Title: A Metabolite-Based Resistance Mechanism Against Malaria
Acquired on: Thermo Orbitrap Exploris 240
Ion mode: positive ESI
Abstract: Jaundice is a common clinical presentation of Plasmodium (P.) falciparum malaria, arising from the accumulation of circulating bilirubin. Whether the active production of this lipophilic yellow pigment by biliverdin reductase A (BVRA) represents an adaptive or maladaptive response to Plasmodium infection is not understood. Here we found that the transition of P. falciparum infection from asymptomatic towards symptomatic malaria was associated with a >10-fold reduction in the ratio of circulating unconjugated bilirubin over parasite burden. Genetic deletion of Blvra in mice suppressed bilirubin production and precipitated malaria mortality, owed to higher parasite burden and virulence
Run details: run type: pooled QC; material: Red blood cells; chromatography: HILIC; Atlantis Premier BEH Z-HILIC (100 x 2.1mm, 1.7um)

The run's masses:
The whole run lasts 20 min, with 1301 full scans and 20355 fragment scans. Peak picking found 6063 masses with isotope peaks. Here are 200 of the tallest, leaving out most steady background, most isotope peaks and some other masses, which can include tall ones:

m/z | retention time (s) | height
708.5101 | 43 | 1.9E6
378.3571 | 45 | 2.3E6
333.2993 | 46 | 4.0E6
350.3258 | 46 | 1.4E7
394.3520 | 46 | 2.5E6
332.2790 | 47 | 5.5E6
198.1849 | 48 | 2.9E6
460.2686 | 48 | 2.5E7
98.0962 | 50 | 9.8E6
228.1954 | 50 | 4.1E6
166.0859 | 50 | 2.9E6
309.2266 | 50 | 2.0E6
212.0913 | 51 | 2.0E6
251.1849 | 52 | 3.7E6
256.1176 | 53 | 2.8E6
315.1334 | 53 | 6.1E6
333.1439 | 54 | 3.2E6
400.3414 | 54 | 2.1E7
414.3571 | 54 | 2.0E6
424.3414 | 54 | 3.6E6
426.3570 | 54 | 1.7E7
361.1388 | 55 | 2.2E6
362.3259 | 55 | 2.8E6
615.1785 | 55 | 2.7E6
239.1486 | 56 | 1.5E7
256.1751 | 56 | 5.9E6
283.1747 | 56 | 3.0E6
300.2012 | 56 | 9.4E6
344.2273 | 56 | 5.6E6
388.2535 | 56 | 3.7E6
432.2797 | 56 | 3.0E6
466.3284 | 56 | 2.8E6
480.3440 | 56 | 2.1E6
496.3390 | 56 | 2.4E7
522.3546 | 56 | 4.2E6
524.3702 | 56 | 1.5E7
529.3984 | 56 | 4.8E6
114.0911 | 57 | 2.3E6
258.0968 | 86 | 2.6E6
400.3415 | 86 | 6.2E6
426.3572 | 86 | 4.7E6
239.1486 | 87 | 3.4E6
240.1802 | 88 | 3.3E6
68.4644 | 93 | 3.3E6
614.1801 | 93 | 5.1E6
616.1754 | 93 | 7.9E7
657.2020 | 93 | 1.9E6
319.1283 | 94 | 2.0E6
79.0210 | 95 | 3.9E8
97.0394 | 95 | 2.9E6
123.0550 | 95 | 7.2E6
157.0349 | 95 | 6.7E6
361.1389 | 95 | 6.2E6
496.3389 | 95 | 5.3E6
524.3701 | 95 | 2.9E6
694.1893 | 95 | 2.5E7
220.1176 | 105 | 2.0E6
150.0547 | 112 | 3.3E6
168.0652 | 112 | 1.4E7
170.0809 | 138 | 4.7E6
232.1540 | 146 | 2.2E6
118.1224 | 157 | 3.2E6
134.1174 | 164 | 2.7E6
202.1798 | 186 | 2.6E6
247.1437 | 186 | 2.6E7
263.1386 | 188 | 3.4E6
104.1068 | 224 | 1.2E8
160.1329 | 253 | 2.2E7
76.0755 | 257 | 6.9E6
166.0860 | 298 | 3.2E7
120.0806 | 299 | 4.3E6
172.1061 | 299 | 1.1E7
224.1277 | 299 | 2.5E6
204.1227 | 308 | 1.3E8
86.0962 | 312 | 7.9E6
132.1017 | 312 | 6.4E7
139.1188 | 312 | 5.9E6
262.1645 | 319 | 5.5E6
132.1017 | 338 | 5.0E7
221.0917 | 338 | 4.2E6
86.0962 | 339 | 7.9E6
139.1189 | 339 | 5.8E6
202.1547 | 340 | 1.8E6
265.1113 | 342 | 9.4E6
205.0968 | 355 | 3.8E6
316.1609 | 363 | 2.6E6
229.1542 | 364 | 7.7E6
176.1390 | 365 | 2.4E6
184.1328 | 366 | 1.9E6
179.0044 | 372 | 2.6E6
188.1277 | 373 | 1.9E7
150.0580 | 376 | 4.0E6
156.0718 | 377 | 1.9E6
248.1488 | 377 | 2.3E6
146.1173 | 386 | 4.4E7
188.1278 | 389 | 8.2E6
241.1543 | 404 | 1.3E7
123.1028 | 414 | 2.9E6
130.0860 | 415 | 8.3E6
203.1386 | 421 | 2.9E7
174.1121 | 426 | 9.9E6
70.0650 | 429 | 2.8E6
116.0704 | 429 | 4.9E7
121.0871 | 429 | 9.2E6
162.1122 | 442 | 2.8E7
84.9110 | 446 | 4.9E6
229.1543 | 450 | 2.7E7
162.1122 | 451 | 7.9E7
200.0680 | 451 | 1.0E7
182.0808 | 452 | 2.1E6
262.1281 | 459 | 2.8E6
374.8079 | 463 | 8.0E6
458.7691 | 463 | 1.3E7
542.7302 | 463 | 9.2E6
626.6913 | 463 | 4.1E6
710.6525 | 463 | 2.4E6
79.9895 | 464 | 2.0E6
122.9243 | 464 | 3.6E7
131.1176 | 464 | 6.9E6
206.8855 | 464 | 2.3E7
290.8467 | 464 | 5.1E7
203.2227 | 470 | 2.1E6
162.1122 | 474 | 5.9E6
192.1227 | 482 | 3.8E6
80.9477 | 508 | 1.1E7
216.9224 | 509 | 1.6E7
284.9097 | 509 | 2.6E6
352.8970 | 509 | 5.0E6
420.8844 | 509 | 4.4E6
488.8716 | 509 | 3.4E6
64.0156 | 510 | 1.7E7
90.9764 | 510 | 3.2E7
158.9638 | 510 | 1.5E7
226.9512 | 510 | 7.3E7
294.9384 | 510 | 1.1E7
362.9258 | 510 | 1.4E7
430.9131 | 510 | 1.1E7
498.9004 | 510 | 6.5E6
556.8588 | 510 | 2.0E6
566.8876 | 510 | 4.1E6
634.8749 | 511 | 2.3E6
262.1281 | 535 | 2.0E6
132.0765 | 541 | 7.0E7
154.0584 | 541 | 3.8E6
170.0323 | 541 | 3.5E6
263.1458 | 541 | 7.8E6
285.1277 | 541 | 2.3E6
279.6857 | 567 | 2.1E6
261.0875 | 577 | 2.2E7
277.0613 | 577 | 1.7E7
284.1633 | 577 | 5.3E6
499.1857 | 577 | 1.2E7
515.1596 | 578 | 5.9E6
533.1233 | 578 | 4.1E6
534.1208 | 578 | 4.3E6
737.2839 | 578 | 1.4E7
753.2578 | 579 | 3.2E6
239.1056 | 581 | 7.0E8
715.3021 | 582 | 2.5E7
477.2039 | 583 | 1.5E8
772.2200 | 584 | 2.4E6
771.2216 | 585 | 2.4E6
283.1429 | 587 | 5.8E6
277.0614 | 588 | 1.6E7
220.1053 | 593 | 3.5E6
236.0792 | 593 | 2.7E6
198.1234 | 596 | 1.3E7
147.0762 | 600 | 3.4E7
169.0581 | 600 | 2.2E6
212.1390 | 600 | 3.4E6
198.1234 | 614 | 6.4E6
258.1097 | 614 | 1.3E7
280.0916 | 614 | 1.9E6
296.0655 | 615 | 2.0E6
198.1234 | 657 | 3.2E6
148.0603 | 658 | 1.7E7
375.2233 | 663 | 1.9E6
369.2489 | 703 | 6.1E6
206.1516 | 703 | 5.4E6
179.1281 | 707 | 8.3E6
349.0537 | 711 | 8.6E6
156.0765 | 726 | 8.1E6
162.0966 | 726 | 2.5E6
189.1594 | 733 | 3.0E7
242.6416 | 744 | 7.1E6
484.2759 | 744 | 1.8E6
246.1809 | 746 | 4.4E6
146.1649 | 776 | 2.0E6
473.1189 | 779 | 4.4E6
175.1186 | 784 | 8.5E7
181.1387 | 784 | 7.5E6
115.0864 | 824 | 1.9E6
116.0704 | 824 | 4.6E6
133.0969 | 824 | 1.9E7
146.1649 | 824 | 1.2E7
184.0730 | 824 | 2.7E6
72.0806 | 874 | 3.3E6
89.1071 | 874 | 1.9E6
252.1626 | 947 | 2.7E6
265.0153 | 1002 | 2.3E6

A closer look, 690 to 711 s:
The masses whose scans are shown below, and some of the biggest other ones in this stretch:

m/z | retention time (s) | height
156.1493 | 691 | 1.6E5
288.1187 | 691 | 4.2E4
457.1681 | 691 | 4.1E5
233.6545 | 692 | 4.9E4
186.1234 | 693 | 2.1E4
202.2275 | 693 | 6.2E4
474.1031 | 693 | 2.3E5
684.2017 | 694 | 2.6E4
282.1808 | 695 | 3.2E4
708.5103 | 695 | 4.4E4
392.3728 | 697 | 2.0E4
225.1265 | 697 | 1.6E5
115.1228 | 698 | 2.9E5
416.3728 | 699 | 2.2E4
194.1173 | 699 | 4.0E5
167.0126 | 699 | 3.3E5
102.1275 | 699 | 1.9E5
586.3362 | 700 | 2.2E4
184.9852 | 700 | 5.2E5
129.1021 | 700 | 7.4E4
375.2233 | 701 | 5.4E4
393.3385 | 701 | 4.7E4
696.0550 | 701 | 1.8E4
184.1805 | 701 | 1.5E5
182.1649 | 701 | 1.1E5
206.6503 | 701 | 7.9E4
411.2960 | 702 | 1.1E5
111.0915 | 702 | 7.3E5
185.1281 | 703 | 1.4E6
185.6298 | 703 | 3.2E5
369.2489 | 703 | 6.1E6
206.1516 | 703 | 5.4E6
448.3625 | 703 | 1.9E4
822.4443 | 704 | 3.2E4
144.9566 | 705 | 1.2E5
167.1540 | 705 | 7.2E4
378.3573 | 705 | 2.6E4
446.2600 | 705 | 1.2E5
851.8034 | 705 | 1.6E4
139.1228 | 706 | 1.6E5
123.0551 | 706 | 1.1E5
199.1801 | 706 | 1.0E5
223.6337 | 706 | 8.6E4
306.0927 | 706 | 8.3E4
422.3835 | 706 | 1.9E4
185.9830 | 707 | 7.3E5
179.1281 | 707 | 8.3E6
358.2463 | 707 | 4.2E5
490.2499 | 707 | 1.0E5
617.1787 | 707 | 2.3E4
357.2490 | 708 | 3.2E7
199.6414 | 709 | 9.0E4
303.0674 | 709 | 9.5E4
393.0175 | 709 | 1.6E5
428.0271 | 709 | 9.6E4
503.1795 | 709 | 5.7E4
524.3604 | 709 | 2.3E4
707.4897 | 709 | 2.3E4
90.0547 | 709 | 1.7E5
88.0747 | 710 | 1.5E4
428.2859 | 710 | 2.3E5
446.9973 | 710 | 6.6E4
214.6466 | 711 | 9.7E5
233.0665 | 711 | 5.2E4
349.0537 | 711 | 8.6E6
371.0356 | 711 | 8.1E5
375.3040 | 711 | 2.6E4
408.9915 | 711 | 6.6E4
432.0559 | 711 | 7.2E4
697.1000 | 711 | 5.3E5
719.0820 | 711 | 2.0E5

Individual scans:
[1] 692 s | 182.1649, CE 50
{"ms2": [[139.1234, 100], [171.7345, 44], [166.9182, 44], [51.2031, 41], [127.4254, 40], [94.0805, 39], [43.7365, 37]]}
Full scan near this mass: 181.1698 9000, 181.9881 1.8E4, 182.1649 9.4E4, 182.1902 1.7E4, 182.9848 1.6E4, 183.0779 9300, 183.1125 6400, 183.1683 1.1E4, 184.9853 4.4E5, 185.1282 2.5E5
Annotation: Ion formula probably C10H20N3+. Much of the strong signal is not assigned to this ion.

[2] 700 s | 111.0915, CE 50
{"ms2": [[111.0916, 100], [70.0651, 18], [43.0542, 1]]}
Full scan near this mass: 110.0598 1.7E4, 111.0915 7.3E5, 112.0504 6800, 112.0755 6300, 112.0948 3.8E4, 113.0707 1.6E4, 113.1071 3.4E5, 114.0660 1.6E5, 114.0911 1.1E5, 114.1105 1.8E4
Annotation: Composition C6H11N2+; not identified further. This scan alone may not settle the call. (p = 0.97).
Peaks: 111.0916 C6H11N2+ precursor; 70.0651 C4H8N+; 43.0542 C3H7+

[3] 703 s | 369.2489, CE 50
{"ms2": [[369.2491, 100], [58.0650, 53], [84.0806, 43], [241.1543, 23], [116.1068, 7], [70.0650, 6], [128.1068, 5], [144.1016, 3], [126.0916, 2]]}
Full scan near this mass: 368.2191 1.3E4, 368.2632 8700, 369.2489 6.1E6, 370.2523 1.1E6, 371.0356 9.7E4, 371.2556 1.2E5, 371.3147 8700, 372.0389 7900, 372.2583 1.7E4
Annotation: Ion formula probably C18H33N4O4+. (p = 0.77).
Peaks: 369.2491 C18H33N4O4+ precursor; 241.1543 C12H21N2O3+; 144.1016 C7H14NO2+; 128.1068 C7H14NO+; 126.0916 C7H12NO+; 116.1068 C6H14NO+; 84.0806 C5H10N+; 70.0650 C4H8N+; 58.0650 C3H8N+

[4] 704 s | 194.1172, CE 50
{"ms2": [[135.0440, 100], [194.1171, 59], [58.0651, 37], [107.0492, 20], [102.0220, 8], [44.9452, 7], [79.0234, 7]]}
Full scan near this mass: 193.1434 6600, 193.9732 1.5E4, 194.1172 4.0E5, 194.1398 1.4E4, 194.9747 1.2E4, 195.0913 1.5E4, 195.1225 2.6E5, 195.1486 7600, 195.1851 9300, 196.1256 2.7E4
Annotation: Neutral losses: C3H9N to 135.0440.

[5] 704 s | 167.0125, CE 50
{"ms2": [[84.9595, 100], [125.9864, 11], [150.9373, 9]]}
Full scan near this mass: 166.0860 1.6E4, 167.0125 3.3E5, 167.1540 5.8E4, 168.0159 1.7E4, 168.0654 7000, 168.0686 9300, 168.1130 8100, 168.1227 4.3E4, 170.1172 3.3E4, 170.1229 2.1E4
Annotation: Likely calcium adduct ion: CaC5H7N2O2+. This scan alone may not settle the call. (p = 0.87)

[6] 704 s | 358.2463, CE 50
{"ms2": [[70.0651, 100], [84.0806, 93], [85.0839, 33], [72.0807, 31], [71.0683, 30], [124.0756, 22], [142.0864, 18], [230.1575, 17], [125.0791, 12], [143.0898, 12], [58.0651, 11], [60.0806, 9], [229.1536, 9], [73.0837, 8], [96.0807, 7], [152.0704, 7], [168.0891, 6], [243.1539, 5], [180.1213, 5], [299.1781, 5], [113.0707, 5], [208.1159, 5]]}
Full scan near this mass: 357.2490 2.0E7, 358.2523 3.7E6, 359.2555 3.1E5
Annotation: No annotation. The spectrum may be mixed.

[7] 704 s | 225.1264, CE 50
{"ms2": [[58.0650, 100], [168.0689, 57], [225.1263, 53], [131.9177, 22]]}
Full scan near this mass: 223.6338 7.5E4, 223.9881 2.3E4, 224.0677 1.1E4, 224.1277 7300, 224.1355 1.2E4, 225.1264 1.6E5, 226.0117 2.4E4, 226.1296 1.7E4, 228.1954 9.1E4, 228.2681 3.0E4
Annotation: C8H21N2O3S+; most likely C8H20N2O3S as [M+H]+. No structure assigned. (p = 0.72).
Peaks: 225.1263 C8H21N2O3S+ precursor; 168.0689 C5H14NO3S+; 58.0650 C3H8N+

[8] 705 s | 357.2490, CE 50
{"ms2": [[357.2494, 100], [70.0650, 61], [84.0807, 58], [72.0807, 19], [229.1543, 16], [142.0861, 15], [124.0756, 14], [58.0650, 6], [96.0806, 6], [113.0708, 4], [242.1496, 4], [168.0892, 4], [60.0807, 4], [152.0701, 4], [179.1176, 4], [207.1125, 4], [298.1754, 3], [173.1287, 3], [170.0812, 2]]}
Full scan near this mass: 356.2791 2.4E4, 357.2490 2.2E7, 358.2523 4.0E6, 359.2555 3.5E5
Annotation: C17H33N4O4+; most likely C17H32N4O4 as [M+H]+. No structure assigned. This spectrum alone may not be enough to confirm it. (p = 0.70).
Peaks: 357.2494 C17H33N4O4+ precursor; 298.1754 C14H24N3O4+; 242.1496 C11H20N3O3+; 229.1543 C11H21N2O3+; 179.1176 C10H15N2O+; 173.1287 C8H17N2O2+; 170.0812 C8H12NO3+; 152.0701 C8H10NO2+; 142.0861 C7H12NO2+; 124.0756 C7H10NO+; 113.0708 C5H9N2O+; 96.0806 C6H10N+; 84.0807 C5H10N+; 72.0807 C4H10N+; 70.0650 C4H8N+; 60.0807 C3H10N+; 58.0650 C3H8N+

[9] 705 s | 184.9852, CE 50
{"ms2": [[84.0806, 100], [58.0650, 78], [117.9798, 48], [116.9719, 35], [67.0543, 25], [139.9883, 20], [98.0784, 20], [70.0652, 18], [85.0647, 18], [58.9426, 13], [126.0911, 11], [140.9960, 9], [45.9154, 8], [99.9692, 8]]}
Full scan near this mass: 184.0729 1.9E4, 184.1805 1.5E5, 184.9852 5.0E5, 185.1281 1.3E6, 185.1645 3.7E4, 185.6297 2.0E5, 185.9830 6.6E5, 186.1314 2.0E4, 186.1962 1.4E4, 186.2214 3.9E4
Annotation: Likely inorganic or metal-containing ion. This scan alone may not settle the call. (p = 0.78) The spectrum may be mixed.

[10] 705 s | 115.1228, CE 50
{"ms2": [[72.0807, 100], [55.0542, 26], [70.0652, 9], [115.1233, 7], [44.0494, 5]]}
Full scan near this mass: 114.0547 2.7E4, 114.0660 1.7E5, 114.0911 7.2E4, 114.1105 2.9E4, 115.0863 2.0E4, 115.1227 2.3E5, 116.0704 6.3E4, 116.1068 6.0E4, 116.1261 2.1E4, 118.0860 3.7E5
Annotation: C6H15N2+; most likely C6H14N2 as [M+H]+. No structure assigned. (p = 0.74).
Candidates for C6H14N2 [M+H]+, with the chance of each: 2,4,5-trimethylimidazolidine, CC1NC(C)C(C)N1 (5%); 2-methyl-1,3-diazepane, CC1NCCCCN1 (4%); N'-ethenylbutane-1,4-diamine, C=CNCCCCN (4%); 2-(aziridin-1-yl)-2-methylpropan-1-amine, CC(C)(CN)N1CC1 (3%); something else (84%)
Peaks: 115.1233 C6H15N2+ precursor; 72.0807 C4H10N+; 70.0652 C4H8N+; 55.0542 C4H7+; 44.0494 C2H6N+

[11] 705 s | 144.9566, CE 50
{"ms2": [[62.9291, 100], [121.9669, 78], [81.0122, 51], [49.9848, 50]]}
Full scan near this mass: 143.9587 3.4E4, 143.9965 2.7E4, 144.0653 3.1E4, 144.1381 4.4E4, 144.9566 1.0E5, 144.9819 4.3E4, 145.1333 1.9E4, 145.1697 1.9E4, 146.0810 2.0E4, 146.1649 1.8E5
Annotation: Likely inorganic or metal-containing ion. (p = 0.65)

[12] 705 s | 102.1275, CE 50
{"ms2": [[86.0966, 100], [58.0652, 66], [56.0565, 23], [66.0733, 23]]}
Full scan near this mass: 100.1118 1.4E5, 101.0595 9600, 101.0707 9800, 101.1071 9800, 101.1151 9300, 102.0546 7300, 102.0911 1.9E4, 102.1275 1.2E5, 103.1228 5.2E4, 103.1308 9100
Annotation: C6H16N+; most likely C6H15N as [M+H]+. No structure assigned. (p = 0.83).
Peaks: 86.0966 C5H12N+; 58.0652 C3H8N+

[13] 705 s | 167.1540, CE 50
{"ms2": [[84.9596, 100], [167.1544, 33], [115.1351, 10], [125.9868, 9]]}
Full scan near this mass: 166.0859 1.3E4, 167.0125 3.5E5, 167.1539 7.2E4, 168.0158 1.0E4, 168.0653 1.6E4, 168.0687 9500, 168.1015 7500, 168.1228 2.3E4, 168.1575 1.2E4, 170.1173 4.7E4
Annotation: Likely inorganic or metal-containing ion. This scan alone may not settle the call. (p = 0.78) The spectrum may be mixed.

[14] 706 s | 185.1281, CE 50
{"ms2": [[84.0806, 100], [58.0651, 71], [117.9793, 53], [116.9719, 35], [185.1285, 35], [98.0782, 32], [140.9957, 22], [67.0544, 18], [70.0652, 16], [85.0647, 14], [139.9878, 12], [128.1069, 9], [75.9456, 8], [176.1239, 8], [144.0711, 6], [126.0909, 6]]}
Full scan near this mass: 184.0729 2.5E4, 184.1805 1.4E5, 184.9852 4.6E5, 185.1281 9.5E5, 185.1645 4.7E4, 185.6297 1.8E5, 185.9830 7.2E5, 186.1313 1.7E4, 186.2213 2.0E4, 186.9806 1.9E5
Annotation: Likely multiply charged ion. Another ion of the same compound would help confirm this. (p = 0.90)

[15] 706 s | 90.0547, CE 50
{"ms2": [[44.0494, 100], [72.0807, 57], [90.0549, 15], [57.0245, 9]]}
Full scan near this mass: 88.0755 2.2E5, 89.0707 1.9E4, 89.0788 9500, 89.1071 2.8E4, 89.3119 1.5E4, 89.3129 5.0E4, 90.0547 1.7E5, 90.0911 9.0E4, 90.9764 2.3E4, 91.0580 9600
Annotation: C3H8NO2+; most likely C3H7NO2 as [M+H]+. No structure assigned. (p = 0.70).
Peaks: 90.0549 C3H8NO2+ precursor; 44.0494 C2H6N+

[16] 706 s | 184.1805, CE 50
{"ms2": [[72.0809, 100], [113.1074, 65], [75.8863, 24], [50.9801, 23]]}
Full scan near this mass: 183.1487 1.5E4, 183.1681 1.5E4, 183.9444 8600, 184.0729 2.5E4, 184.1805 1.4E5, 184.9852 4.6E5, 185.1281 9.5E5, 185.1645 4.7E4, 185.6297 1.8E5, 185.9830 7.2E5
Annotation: C10H22N3+; most likely C10H21N3 as [M+H]+. No structure assigned. (p = 0.78).
Peaks: 113.1074 C6H13N2+; 72.0809 C4H10N+

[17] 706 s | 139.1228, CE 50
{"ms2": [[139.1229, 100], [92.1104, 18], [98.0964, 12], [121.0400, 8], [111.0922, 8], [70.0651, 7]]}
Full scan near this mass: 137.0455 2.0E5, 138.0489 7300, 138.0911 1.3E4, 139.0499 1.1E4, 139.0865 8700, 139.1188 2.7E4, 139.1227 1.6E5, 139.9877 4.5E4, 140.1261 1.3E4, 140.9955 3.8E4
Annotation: Composition C8H15N2+; not identified further. (p = 0.99).
Peaks: 139.1229 C8H15N2+ precursor; 111.0922 C6H11N2+; 98.0964 C6H12N+; 70.0651 C4H8N+

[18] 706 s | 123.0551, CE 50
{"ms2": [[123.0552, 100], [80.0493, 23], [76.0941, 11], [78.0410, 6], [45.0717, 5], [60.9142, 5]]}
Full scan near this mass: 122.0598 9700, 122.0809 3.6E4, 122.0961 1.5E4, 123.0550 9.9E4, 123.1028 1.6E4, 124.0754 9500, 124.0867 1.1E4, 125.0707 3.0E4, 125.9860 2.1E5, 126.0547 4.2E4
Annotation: C6H7N2O+; most likely C6H6N2O as [M+H]+. No structure assigned.

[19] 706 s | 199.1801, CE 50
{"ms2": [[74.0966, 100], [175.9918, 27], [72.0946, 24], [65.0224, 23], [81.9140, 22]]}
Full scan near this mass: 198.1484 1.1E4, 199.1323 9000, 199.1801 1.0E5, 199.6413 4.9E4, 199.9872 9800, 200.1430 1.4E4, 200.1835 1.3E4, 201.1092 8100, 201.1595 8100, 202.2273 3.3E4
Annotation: Ion formula probably C11H23N2O+. (p = 0.71).
Peaks: 74.0966 C4H12N+

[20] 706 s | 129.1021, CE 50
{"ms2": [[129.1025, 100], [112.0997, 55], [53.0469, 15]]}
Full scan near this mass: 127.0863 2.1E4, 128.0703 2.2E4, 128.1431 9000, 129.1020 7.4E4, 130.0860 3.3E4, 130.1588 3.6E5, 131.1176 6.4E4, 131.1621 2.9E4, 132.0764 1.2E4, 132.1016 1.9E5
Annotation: C6H13N2O+; most likely C6H12N2O as [M+H]+. No structure assigned. This scan alone may not settle the call. (p = 0.82).
Candidates for C6H12N2O [M+H]+, with the chance of each: 1-oxido-4-aza-1-azoniabicyclo[2.2.2]octane, [O-][N+]12CCN(CC1)CC2 (21%); N-(3,4,5,6-tetrahydro-2H-azepin-7-yl)hydroxylamine, ONC1=NCCCCC1 (13%); CCC1=NCCCN1O (5%); something else (61%)

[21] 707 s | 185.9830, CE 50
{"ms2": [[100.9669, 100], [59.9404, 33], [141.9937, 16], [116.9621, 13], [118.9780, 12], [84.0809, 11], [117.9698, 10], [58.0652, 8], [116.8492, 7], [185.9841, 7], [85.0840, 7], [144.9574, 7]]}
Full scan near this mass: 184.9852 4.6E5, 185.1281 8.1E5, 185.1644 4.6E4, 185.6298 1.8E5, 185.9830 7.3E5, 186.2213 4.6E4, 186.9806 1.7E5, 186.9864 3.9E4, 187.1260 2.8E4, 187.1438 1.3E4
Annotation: Likely inorganic or metal-containing ion. (p = 0.80)

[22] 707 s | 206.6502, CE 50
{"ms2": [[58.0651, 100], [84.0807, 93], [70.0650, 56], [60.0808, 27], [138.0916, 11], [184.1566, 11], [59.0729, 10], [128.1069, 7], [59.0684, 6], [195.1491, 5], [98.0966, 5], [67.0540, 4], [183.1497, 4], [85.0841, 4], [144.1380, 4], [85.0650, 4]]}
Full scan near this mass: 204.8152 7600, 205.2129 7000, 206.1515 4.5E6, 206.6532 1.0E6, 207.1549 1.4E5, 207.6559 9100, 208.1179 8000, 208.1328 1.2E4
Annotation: No confident match or formula. The spectrum may be mixed.

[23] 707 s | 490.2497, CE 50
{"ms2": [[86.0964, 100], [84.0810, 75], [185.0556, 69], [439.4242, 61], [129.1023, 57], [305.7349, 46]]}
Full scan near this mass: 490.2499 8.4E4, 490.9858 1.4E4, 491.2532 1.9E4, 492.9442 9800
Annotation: C20H36N5O9+; most likely C20H35N5O9 as [M+H]+. No structure assigned. (p = 0.92). Likely class: Polypeptides. This scan alone may not settle the call.
Peaks: 185.0556 C7H9N2O4+; 129.1023 C6H13N2O+; 86.0964 C5H12N+; 84.0810 C5H10N+

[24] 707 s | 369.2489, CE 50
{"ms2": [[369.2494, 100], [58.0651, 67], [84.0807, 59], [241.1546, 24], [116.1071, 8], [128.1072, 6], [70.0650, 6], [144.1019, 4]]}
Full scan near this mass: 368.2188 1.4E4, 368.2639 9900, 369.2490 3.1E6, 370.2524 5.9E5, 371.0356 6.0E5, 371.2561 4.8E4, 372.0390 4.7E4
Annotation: Ion formula probably C18H33N4O4+. (p = 0.77).
Peaks: 369.2494 C18H33N4O4+ precursor; 241.1546 C12H21N2O3+; 144.1019 C7H14NO2+; 128.1072 C7H14NO+; 116.1071 C6H14NO+; 84.0807 C5H10N+; 70.0650 C4H8N+; 58.0651 C3H8N+

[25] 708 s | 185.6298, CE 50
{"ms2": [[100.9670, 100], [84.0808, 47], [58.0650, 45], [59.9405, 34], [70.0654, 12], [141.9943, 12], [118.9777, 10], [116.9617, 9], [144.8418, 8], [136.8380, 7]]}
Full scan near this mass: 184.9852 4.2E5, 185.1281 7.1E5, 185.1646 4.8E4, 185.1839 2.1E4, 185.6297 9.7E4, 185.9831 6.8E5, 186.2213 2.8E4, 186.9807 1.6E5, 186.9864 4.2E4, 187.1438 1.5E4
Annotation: No annotation. The spectrum may be mixed.

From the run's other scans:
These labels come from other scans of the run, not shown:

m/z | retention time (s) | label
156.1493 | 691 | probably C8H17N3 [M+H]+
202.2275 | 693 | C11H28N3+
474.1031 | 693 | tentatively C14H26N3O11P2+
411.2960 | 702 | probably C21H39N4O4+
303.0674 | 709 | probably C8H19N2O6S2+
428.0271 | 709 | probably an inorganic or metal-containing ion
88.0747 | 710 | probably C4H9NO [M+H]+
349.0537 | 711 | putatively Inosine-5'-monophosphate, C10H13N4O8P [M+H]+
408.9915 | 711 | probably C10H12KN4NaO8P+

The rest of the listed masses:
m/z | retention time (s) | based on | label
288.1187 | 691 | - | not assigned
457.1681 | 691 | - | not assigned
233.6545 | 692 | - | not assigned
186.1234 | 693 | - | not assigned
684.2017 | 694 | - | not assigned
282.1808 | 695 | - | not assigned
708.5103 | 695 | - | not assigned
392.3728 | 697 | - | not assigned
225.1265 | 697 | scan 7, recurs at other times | probably C8H20N2O3S [M+H]+ (perhaps background, or a peak's tail)
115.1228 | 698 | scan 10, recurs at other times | probably C6H14N2 [M+H]+ (perhaps background, or a peak's tail)
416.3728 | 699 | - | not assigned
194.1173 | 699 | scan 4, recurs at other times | not assigned (perhaps background, or a peak's tail)
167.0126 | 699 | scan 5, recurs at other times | probably a calcium adduct ion (perhaps background, or a peak's tail)
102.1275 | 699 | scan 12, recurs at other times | probably C6H15N [M+H]+ (perhaps background, or a peak's tail)
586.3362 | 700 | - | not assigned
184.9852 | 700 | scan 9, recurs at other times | probably an inorganic or metal-containing ion (perhaps background, or a peak's tail)
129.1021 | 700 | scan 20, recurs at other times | probably C6H12N2O [M+H]+ (perhaps background, or a peak's tail)
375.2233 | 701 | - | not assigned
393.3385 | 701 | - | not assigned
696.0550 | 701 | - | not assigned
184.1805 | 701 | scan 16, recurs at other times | probably C10H21N3 [M+H]+ (perhaps background, or a peak's tail)
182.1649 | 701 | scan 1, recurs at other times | tentatively C10H20N3+ (the spectrum may be mixed) (perhaps background, or a peak's tail)
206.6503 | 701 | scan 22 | not assigned
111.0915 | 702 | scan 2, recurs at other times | probably C6H11N2+ (perhaps background, or a peak's tail)
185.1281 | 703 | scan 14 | probably a multiply charged ion
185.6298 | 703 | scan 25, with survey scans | probably an isotope peak of 185.1281
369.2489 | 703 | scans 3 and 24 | tentatively C18H33N4O4+
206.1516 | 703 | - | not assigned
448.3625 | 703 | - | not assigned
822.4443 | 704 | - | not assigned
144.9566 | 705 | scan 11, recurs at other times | probably an inorganic or metal-containing ion (perhaps background, or a peak's tail)
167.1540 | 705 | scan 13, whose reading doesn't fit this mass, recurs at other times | not assigned (perhaps background, or a peak's tail)
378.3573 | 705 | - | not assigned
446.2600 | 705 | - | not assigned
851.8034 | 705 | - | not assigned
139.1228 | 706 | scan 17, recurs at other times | C8H15N2+ (perhaps background, or a peak's tail)
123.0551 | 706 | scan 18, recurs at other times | probably C6H6N2O [M+H]+ (perhaps background, or a peak's tail)
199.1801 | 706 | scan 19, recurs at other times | tentatively C11H23N2O+ (perhaps background, or a peak's tail)
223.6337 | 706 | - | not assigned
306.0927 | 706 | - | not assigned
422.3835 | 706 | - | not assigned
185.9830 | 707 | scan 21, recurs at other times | probably an inorganic or metal-containing ion (perhaps background, or a peak's tail)
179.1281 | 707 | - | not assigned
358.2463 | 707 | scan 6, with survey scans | probably an isotope peak of 357.2490
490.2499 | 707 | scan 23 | probably C20H35N5O9 [M+H]+
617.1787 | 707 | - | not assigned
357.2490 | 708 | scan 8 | probably C17H32N4O4 [M+H]+
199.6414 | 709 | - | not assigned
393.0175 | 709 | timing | probably [M+2Na-H]+ of the molecule that gives 349.0537 (putatively Inosine-5'-monophosphate)
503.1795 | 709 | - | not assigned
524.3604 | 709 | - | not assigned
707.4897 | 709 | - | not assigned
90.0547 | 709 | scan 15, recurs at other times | probably C3H7NO2 [M+H]+ (perhaps background, or a peak's tail)
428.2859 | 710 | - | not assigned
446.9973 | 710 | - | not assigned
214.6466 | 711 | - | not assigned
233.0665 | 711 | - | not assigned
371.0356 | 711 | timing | probably [M+Na]+ of the molecule that gives 349.0537 (putatively Inosine-5'-monophosphate)
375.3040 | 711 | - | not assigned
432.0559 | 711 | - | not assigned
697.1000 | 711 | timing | probably [2M+H]+ of the molecule that gives 349.0537 (putatively Inosine-5'-monophosphate)
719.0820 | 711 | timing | probably [2M+Na]+ of the molecule that gives 349.0537 (putatively Inosine-5'-monophosphate)

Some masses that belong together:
- At 711 s, 5 masses probably come from one molecule, putatively Inosine-5'-monophosphate (C10H13N4O8P): 349.0537 [M+H]+, 371.0356 [M+Na]+, 393.0175 [M+2Na-H]+, 697.1000 [2M+H]+ and 719.0820 [2M+Na]+.